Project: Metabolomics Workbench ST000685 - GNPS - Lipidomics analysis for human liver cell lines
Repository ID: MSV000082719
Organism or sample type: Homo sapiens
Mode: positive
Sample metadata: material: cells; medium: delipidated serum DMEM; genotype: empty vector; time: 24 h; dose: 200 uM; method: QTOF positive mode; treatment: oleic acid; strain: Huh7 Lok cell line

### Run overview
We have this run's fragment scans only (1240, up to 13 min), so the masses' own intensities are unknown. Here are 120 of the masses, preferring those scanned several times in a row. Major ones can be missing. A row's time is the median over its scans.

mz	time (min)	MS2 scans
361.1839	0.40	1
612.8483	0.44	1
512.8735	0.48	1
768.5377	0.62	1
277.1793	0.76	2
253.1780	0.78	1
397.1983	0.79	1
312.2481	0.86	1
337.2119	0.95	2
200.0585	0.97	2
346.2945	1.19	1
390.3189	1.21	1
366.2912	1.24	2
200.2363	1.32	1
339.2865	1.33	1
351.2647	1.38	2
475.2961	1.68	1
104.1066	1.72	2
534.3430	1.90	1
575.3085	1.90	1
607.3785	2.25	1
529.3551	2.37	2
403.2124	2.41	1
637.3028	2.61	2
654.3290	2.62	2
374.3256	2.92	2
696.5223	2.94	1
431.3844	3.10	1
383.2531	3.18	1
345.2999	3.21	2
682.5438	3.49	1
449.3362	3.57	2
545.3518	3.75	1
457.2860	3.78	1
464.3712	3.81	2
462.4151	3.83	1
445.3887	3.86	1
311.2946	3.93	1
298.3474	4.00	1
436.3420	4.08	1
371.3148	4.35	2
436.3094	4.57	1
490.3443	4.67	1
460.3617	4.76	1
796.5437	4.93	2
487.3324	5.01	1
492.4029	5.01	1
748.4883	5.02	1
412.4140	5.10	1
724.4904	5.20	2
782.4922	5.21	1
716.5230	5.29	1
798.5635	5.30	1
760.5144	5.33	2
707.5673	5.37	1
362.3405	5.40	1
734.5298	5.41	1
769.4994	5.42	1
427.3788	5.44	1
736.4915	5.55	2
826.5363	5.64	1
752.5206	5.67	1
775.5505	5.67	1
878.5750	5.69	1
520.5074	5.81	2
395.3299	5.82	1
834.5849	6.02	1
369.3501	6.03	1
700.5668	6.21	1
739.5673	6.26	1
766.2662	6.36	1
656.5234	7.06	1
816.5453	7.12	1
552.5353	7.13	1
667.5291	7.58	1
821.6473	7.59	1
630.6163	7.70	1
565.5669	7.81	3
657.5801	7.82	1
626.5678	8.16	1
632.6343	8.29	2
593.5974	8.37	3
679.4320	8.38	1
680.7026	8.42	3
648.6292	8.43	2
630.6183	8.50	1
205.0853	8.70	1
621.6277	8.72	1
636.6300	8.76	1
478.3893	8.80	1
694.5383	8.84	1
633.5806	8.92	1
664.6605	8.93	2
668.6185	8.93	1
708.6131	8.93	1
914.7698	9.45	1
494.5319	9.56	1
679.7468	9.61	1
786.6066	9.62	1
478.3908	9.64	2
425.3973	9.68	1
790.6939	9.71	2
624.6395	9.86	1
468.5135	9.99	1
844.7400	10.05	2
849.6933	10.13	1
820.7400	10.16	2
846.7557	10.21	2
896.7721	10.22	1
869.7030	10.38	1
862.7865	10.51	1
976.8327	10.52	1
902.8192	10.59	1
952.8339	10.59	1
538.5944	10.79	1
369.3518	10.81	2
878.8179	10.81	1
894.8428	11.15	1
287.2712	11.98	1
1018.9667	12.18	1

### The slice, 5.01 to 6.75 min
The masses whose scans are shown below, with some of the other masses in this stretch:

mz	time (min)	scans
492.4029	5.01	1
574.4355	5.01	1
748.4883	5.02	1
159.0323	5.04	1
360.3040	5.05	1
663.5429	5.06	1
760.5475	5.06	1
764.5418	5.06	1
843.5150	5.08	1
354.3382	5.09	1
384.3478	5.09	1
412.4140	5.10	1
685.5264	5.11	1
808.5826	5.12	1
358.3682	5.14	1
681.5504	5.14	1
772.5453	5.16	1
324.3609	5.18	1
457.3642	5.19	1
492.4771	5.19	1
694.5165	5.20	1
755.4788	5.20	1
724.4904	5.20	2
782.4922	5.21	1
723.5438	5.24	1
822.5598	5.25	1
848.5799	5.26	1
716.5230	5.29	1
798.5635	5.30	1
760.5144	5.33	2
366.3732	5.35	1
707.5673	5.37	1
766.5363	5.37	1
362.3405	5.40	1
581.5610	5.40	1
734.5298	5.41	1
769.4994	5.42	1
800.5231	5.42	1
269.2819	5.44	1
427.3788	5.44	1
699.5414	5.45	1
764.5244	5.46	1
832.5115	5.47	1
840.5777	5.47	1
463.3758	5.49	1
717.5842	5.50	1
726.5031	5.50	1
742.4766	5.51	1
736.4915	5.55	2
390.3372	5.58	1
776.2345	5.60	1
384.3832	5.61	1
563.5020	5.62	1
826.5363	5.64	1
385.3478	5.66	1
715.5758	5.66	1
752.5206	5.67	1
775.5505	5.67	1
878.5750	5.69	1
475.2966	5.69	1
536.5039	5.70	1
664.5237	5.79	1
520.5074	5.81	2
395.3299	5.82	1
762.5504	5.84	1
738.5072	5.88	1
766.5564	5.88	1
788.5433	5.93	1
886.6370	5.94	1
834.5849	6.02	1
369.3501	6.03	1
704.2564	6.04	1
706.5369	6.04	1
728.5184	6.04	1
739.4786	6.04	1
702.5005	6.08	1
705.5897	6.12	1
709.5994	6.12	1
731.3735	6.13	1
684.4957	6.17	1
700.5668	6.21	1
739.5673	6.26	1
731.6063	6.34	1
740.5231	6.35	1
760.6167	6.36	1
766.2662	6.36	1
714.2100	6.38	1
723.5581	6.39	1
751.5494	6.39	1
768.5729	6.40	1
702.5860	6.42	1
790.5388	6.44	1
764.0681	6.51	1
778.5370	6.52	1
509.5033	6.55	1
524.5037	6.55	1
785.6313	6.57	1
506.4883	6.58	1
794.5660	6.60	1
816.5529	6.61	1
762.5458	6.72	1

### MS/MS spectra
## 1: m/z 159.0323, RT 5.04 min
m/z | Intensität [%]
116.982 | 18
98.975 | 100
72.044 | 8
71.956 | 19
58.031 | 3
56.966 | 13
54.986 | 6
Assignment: Likely inorganic or metal-containing ion.

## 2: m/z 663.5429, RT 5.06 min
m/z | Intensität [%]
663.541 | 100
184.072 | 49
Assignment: Fragments are those of a sphingomyelin. Mass fits SM 31:0;O2, C36H75N2O6P, as [M+H]+. Sum composition; the individual chains are not resolved.

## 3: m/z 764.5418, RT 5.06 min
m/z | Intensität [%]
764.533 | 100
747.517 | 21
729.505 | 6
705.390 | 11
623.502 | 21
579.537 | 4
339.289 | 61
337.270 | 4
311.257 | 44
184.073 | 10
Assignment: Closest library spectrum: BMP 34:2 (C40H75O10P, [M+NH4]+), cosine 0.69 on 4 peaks; too weak to name it. No formula scored well. Losses from the precursor: NH3 to 747.517.

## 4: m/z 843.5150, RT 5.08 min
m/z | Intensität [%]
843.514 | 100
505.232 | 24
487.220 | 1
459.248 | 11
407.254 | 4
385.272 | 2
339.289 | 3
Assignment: C46H77NaO10P+; most likely C46H77O10P as [M+Na]+. No structure assigned.

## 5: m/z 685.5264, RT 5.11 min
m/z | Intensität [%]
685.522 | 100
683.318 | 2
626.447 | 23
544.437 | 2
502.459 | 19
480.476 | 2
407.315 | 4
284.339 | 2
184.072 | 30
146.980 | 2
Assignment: Comes out with scan 2, and together they fit one molecule, C36H75N2O6P, as [M+H]+ there and [M+Na]+ here. So this ion is probably C36H75N2NaO6P+.

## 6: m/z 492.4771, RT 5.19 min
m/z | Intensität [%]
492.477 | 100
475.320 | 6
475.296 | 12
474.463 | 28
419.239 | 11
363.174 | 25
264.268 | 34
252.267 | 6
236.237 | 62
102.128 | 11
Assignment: Ion formula C32H62NO2+; adduct and structure open. Class: Sphingolipids.

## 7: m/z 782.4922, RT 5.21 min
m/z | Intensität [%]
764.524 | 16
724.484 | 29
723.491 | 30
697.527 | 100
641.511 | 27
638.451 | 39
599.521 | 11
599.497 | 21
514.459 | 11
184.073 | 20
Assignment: Ion formula C40H74NNaO10P+; adduct and structure open. This ion alone may not settle the call.

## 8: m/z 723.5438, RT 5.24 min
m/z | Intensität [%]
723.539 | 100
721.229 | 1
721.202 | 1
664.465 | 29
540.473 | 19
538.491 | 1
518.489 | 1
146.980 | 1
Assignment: Tentatively the lipid SM 34:2;O2 (C39H77N2O6P, [M+Na]+).

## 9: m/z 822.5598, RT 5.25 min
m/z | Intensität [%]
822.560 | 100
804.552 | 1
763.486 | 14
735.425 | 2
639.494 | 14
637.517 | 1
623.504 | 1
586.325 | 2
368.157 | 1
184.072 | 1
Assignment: C44H82NNaO9P+; most likely C44H82NO9P as [M+Na]+. No structure assigned. Class: Glycerophospholipids.

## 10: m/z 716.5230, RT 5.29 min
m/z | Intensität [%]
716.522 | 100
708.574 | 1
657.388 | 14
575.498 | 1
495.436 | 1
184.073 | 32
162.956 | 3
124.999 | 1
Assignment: Best ion formula, uncertain: C39H75NO8P+.

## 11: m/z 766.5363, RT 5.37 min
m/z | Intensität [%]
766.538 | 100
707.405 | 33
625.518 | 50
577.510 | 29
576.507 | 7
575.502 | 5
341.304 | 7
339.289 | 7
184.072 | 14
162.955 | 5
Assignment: Ion formula C43H77NO8P+; adduct and structure open.

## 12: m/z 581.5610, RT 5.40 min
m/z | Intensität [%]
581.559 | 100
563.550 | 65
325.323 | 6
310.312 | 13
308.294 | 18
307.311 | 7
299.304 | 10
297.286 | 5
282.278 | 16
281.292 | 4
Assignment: Fragments: 563.550 C36H71N2O2+, 310.312 C20H40NO+, 308.294 C20H38NO+, 307.311 C20H39N2+, 299.304 C18H39N2O+, 282.278 C18H36NO+. C36H73N2O3+; most likely C36H72N2O3 as [M+H]+. No structure assigned.

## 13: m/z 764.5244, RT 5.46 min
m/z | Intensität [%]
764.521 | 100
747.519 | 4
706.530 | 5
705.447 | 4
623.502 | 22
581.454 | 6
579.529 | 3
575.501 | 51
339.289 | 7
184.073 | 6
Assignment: Level 4: C43H75NO8P+.

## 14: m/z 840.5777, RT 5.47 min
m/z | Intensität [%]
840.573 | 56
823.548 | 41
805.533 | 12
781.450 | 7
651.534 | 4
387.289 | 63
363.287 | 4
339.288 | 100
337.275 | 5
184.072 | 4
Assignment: Assigned ions: 823.548 C46H80O10P+, 805.533 C46H78O9P+, 387.289 C25H39O3+, 363.287 C23H39O3+, 339.288 C21H39O3+, 337.275 C21H37O3+. C46H83NO10P+; most likely C46H79O10P as [M+NH4]+. No structure assigned.

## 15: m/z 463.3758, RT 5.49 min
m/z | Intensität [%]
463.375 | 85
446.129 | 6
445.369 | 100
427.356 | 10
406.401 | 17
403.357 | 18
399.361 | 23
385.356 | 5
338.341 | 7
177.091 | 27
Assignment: C29H51O4+; most likely C29H50O4 as [M+H]+. No structure assigned.
Candidates for C29H50O4 [M+H]+, with the chance of each: CC1=C(C)C(=O)C2(CCC(C)(O)CCCC(C)CCCC(C)CCCC(C)C)OC2(C)C1=O 0.12 | Alpha-Tocospiro A, CC(=O)C1(O)C(C)=C(C)C(=O)C12CCC(C)(CCCC(C)CCCC(C)CCCC(C)C)O2 0.11 | CC1=C(CCC(C)(O)CCCC(C)CCCC(C)CCCC(C)C)C(=O)C2(C)OC2(C)C1=O 0.11 | CC(=O)C12OC(C)(CCCC(C)CCCC(C)CCCC(C)C)CCC1(O)C(=O)C(C)=C2C 0.05 | CC1=C2CCC(C)(CCCC(C)CCCC(C)CCCC(C)C)OC23OC3(C)C(C)(O)C1=O 0.03 | none of these 0.58

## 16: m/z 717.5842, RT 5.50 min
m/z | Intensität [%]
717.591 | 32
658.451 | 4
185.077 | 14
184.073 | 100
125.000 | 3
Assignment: C40H82N2O6P+; most likely C40H81N2O6P as [M+H]+. No structure assigned.

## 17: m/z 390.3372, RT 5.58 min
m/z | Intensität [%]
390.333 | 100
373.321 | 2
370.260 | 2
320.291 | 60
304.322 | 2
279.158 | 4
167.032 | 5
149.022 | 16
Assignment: Ion formula C23H45NNaO2+; adduct and structure open. This ion alone may not settle the call.

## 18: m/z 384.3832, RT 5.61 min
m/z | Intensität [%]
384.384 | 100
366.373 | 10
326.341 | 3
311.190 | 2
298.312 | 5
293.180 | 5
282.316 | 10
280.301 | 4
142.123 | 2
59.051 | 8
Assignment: Ion formula C24H50NO2+; adduct and structure open.

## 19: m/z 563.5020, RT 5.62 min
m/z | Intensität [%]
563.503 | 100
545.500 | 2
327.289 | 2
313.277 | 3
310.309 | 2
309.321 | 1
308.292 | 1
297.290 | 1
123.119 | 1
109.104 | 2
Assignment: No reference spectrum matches. No formula scored well.

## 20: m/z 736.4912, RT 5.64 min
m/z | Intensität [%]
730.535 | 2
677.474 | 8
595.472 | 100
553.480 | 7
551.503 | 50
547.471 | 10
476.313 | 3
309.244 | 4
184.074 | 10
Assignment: Ion formula C41H71NO8P+; adduct and structure open.

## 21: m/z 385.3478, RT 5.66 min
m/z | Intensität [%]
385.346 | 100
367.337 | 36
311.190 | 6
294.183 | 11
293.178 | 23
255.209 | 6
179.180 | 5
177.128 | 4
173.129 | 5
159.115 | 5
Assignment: Ion formula C27H45O+; adduct and structure open.

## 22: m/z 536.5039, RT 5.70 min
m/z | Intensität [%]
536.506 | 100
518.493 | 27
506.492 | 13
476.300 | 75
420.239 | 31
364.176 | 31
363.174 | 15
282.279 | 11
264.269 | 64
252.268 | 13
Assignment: Lipid: Cer 18:1;O2/16:1 (C34H65NO3, [M+H]+).

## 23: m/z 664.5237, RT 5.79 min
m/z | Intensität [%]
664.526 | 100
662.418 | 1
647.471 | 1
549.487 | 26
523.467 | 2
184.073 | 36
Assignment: Lipid: PC O-28:0 (C36H74NO7P, [M+H]+). Sum composition; the individual chains are not resolved.

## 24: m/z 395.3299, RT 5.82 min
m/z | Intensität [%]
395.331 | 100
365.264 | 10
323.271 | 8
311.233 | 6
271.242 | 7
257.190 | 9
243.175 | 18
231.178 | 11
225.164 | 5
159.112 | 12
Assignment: Fragment formulas: 257.190 C18H25O+, 243.175 C17H23O+. Best ion formula, uncertain: C28H43O+. Class: Steroids and steroid derivatives.
Candidates, with the chance of each: 1alpha-hydroxyvitamin D2, C=C1C(=CC=C2CCCC3(C)C2CCC3C(C)C=CC(C)C(C)C)CC(O)CC1O as [M+H-H2O]+ 0.25 | ergosta-5,7,22,24(28)-tetraen-3beta-ol, C=C(C=CC(C)C1CCC2C3=CC=C4CC(O)CCC4(C)C3CCC21C)C(C)C as [M+H]+ 0.09 | C=C1CCC(O)CC1=CC=C1CCCC2(C)C1CCC2C(C)C=CC(=C)C(C)C as [M+H]+ 0.07 | C=C1CCC(O)CC1=CC=C1CCCC2(C)C1C=CC2C(C)C=CC(C)C(C)C as [M+H]+ 0.03 | none of these 0.56

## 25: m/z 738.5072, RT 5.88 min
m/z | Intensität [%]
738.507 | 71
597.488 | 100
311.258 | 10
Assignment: Ion formula C41H73NO8P+; adduct and structure open. Class: Glycerophospholipids.

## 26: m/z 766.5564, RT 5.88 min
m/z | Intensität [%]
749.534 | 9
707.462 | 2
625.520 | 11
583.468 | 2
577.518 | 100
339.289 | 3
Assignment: PG 34:1, C40H77O10P, [M+NH4]+; phosphatidylglycerol (or its isomer BMP) by its class-specific fragments.

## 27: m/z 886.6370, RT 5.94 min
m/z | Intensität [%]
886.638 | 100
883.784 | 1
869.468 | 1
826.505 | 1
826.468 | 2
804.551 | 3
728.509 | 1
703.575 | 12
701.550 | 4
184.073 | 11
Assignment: PC 44:8, C52H88NO8P, [M+H]+; phosphatidylcholine by its class-specific fragments.

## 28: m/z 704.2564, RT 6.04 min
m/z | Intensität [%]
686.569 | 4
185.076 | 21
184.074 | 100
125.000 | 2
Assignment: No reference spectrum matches. Ranked ion formulas (unconfirmed): C38H39N3NaO9+ 0.35.

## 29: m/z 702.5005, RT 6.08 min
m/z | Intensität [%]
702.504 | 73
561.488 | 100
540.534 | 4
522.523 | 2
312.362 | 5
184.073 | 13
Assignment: Best ion formula, uncertain: C38H73NO8P+.

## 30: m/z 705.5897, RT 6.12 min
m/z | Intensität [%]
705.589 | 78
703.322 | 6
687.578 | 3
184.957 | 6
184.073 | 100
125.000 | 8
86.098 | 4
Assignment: Fragment formulas: 184.073 C5H15NO4P+, 125.000 C2H6O4P+. Level 3: SM 34:0;O2 | C39H81N2O6P | [M+H]+.

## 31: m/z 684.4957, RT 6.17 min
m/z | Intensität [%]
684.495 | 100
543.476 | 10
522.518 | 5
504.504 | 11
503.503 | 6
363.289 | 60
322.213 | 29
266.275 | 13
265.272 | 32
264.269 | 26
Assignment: Assigned ions: 363.289 C23H39O3+, 322.213 C15H33NO4P+. C38H71NO7P+; most likely C38H70NO7P as [M+H]+. No structure assigned.

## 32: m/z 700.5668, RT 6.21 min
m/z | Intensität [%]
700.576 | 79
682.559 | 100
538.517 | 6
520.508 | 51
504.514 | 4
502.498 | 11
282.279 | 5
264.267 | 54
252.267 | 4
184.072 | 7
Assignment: Assigned product ions: 682.559 C40H76NO7+, 264.267 C18H34N+. [M+H]+ of C40H77NO8. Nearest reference: HexCer 18:1;O2/16:0; the fit is partial.

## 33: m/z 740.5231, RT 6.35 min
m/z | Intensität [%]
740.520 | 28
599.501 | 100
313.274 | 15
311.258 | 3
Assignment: Level 3: PE 36:4 | C41H74NO8P | [M+H]+.

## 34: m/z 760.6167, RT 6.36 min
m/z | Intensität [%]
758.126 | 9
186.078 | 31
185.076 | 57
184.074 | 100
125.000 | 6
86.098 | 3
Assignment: [M+H]+ of PC O-35:1, C43H86NO7P (rule-based lipid annotation).

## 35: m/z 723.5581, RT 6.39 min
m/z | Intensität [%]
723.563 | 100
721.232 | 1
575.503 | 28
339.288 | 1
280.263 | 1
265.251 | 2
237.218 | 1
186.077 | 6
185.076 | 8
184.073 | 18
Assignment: Best ion formula, uncertain: C38H80N2O8P+. This ion alone may not settle the call.

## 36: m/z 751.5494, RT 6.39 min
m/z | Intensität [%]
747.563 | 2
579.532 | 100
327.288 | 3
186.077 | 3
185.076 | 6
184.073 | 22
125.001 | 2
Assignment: C40H80O10P+; most likely C40H79O10P as [M+H]+. No structure assigned.

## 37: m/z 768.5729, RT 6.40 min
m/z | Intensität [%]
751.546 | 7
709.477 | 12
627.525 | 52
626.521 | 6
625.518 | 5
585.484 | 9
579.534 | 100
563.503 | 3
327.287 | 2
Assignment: Appears at about the same time as scan 36, and together they fit one molecule, C40H79O10P, as [M+H]+ there and [M+NH4]+ here. Lipid: PG 34:0 (C40H79O10P, [M+NH4]+).

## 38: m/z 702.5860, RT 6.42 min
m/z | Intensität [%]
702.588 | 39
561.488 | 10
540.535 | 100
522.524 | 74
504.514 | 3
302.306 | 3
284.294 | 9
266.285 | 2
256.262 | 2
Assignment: Level 3: C40H79NO8 | [M+H]+ | HexCer 34:0;O2 or isomer.

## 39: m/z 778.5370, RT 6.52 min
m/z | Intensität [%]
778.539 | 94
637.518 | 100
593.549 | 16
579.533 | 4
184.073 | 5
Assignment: Fragments: 593.549 C38H73O4+, 184.073 C5H15NO4P+. Ion formula C44H77NO8P+; adduct and structure open.

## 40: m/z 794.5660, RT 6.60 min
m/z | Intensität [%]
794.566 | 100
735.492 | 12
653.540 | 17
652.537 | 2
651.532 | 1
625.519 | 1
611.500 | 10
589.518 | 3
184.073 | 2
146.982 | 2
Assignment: Assigned product ions: 735.492 C40H73NaO8P+, 146.982 C2H5NaO4P+. Ion formula C43H82NNaO8P+; adduct and structure open.

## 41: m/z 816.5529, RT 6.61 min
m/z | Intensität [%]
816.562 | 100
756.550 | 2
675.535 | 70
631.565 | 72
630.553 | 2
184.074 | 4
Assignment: The ion is best explained as C47H79NO8P+.

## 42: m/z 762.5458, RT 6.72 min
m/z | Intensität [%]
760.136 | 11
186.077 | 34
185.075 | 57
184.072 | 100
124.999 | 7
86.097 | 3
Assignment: Lipid: PC O-36:7 (C44H76NO7P, [M+H]+).

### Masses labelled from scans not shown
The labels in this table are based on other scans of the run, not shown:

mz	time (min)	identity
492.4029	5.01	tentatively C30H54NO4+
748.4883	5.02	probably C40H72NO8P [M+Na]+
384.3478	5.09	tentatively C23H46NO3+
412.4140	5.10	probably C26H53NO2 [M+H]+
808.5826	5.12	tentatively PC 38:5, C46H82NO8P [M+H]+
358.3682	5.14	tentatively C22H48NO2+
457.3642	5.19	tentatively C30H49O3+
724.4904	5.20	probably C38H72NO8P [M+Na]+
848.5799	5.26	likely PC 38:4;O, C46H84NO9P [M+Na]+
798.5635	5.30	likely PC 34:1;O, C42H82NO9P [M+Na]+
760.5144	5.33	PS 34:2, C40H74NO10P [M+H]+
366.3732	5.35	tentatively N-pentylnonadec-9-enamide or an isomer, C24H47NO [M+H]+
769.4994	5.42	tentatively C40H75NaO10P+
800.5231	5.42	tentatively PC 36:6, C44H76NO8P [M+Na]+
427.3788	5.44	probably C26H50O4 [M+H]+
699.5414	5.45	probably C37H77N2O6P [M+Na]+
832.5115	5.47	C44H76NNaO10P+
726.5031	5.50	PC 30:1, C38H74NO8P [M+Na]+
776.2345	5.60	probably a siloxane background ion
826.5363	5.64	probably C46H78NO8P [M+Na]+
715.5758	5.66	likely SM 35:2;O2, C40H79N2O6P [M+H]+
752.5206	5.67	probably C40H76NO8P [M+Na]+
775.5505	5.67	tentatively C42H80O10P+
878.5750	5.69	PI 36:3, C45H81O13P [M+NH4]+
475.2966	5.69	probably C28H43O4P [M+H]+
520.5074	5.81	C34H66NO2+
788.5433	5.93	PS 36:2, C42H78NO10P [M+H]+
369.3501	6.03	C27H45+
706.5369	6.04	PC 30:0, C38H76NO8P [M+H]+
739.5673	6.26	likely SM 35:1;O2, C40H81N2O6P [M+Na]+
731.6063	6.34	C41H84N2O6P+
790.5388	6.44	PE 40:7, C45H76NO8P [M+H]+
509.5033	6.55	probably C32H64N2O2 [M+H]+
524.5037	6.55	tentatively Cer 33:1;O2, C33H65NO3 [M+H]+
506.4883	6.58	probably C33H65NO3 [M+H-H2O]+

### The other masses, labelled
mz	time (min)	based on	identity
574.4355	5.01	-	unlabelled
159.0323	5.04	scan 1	probably an inorganic or metal-containing ion
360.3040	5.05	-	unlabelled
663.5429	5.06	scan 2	SM 31:0;O2, C36H75N2O6P [M+H]+
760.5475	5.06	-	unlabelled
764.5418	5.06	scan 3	unlabelled
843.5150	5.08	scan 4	probably C46H77O10P [M+Na]+
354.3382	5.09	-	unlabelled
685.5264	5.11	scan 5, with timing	probably [M+Na]+ of the molecule that gives 663.5429 (SM 31:0;O2)
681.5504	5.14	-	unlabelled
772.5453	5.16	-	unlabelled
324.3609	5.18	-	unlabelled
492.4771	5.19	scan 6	C32H62NO2+
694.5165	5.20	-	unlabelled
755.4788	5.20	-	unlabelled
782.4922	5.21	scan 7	probably C40H74NNaO10P+
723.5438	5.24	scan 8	tentatively SM 34:2;O2, C39H77N2O6P [M+Na]+
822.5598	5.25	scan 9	probably C44H82NO9P [M+Na]+
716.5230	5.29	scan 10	tentatively C39H75NO8P+
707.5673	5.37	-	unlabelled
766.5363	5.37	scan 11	C43H77NO8P+
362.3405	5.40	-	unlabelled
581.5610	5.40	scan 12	probably C36H72N2O3 [M+H]+
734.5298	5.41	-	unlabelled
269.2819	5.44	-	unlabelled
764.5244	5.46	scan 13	C43H75NO8P+
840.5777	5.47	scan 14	probably C46H79O10P [M+NH4]+
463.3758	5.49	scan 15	probably C29H50O4 [M+H]+
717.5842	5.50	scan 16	probably C40H81N2O6P [M+H]+
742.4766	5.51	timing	probably [M+K]+ of the molecule that gives 726.5031 (PC 30:1)
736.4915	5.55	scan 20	C41H71NO8P+
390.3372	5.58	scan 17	probably C23H45NNaO2+
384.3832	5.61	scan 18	C24H50NO2+
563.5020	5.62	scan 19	unlabelled
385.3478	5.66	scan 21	C27H45O+
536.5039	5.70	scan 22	Cer 18:1;O2/16:1, C34H65NO3 [M+H]+
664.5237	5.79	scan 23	PC O-28:0, C36H74NO7P [M+H]+
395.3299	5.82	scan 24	tentatively C28H43O+
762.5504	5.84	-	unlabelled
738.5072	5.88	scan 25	C41H73NO8P+
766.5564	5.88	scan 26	PG 34:1 or its isomer BMP, C40H77O10P [M+NH4]+
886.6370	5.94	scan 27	PC 44:8, C52H88NO8P [M+H]+
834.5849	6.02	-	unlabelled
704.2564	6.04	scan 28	unlabelled
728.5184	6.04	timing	probably [M+Na]+ of the molecule that gives 706.5369 (PC 30:0)
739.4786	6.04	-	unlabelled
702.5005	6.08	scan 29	tentatively C38H73NO8P+
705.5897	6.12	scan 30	SM 34:0;O2, C39H81N2O6P [M+H]+
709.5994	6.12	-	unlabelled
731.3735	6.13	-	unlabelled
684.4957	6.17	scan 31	probably C38H70NO7P [M+H]+
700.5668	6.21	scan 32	tentatively HexCer 18:1;O2/16:0 or an isomer, C40H77NO8 [M+H]+
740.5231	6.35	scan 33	PE 36:4, C41H74NO8P [M+H]+
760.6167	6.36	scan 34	PC O-35:1, C43H86NO7P [M+H]+
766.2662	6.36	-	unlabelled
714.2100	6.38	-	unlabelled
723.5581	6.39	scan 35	tentatively C38H80N2O8P+
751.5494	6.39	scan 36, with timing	probably [M+H]+ of the molecule that gives 768.5729 (PG 34:0 or its isomer BMP)
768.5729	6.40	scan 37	PG 34:0 or its isomer BMP, C40H79O10P [M+NH4]+
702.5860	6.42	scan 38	tentatively HexCer 34:0;O2 or an isomer, C40H79NO8 [M+H]+
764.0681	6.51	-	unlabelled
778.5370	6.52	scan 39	C44H77NO8P+
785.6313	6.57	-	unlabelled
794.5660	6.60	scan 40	C43H82NNaO8P+
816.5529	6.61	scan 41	C47H79NO8P+
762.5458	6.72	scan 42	PC O-36:7, C44H76NO7P [M+H]+

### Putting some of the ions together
- At 5.06 min, 2 masses probably come from one molecule, SM 31:0;O2 (C36H75N2O6P): 663.5429 [M+H]+ and 685.5264 [M+Na]+.
- At 5.50 min, 2 masses probably come from one molecule, PC 30:1 (C38H74NO8P): 726.5031 [M+Na]+ and 742.4766 [M+K]+.
- At 6.04 min, 2 masses probably come from one molecule, PC 30:0 (C38H76NO8P): 706.5369 [M+H]+ and 728.5184 [M+Na]+.
- At 6.40 min, 2 masses probably come from one molecule, PG 34:0 or its isomer BMP (C40H79O10P): 768.5729 [M+NH4]+ and 751.5494 [M+H]+.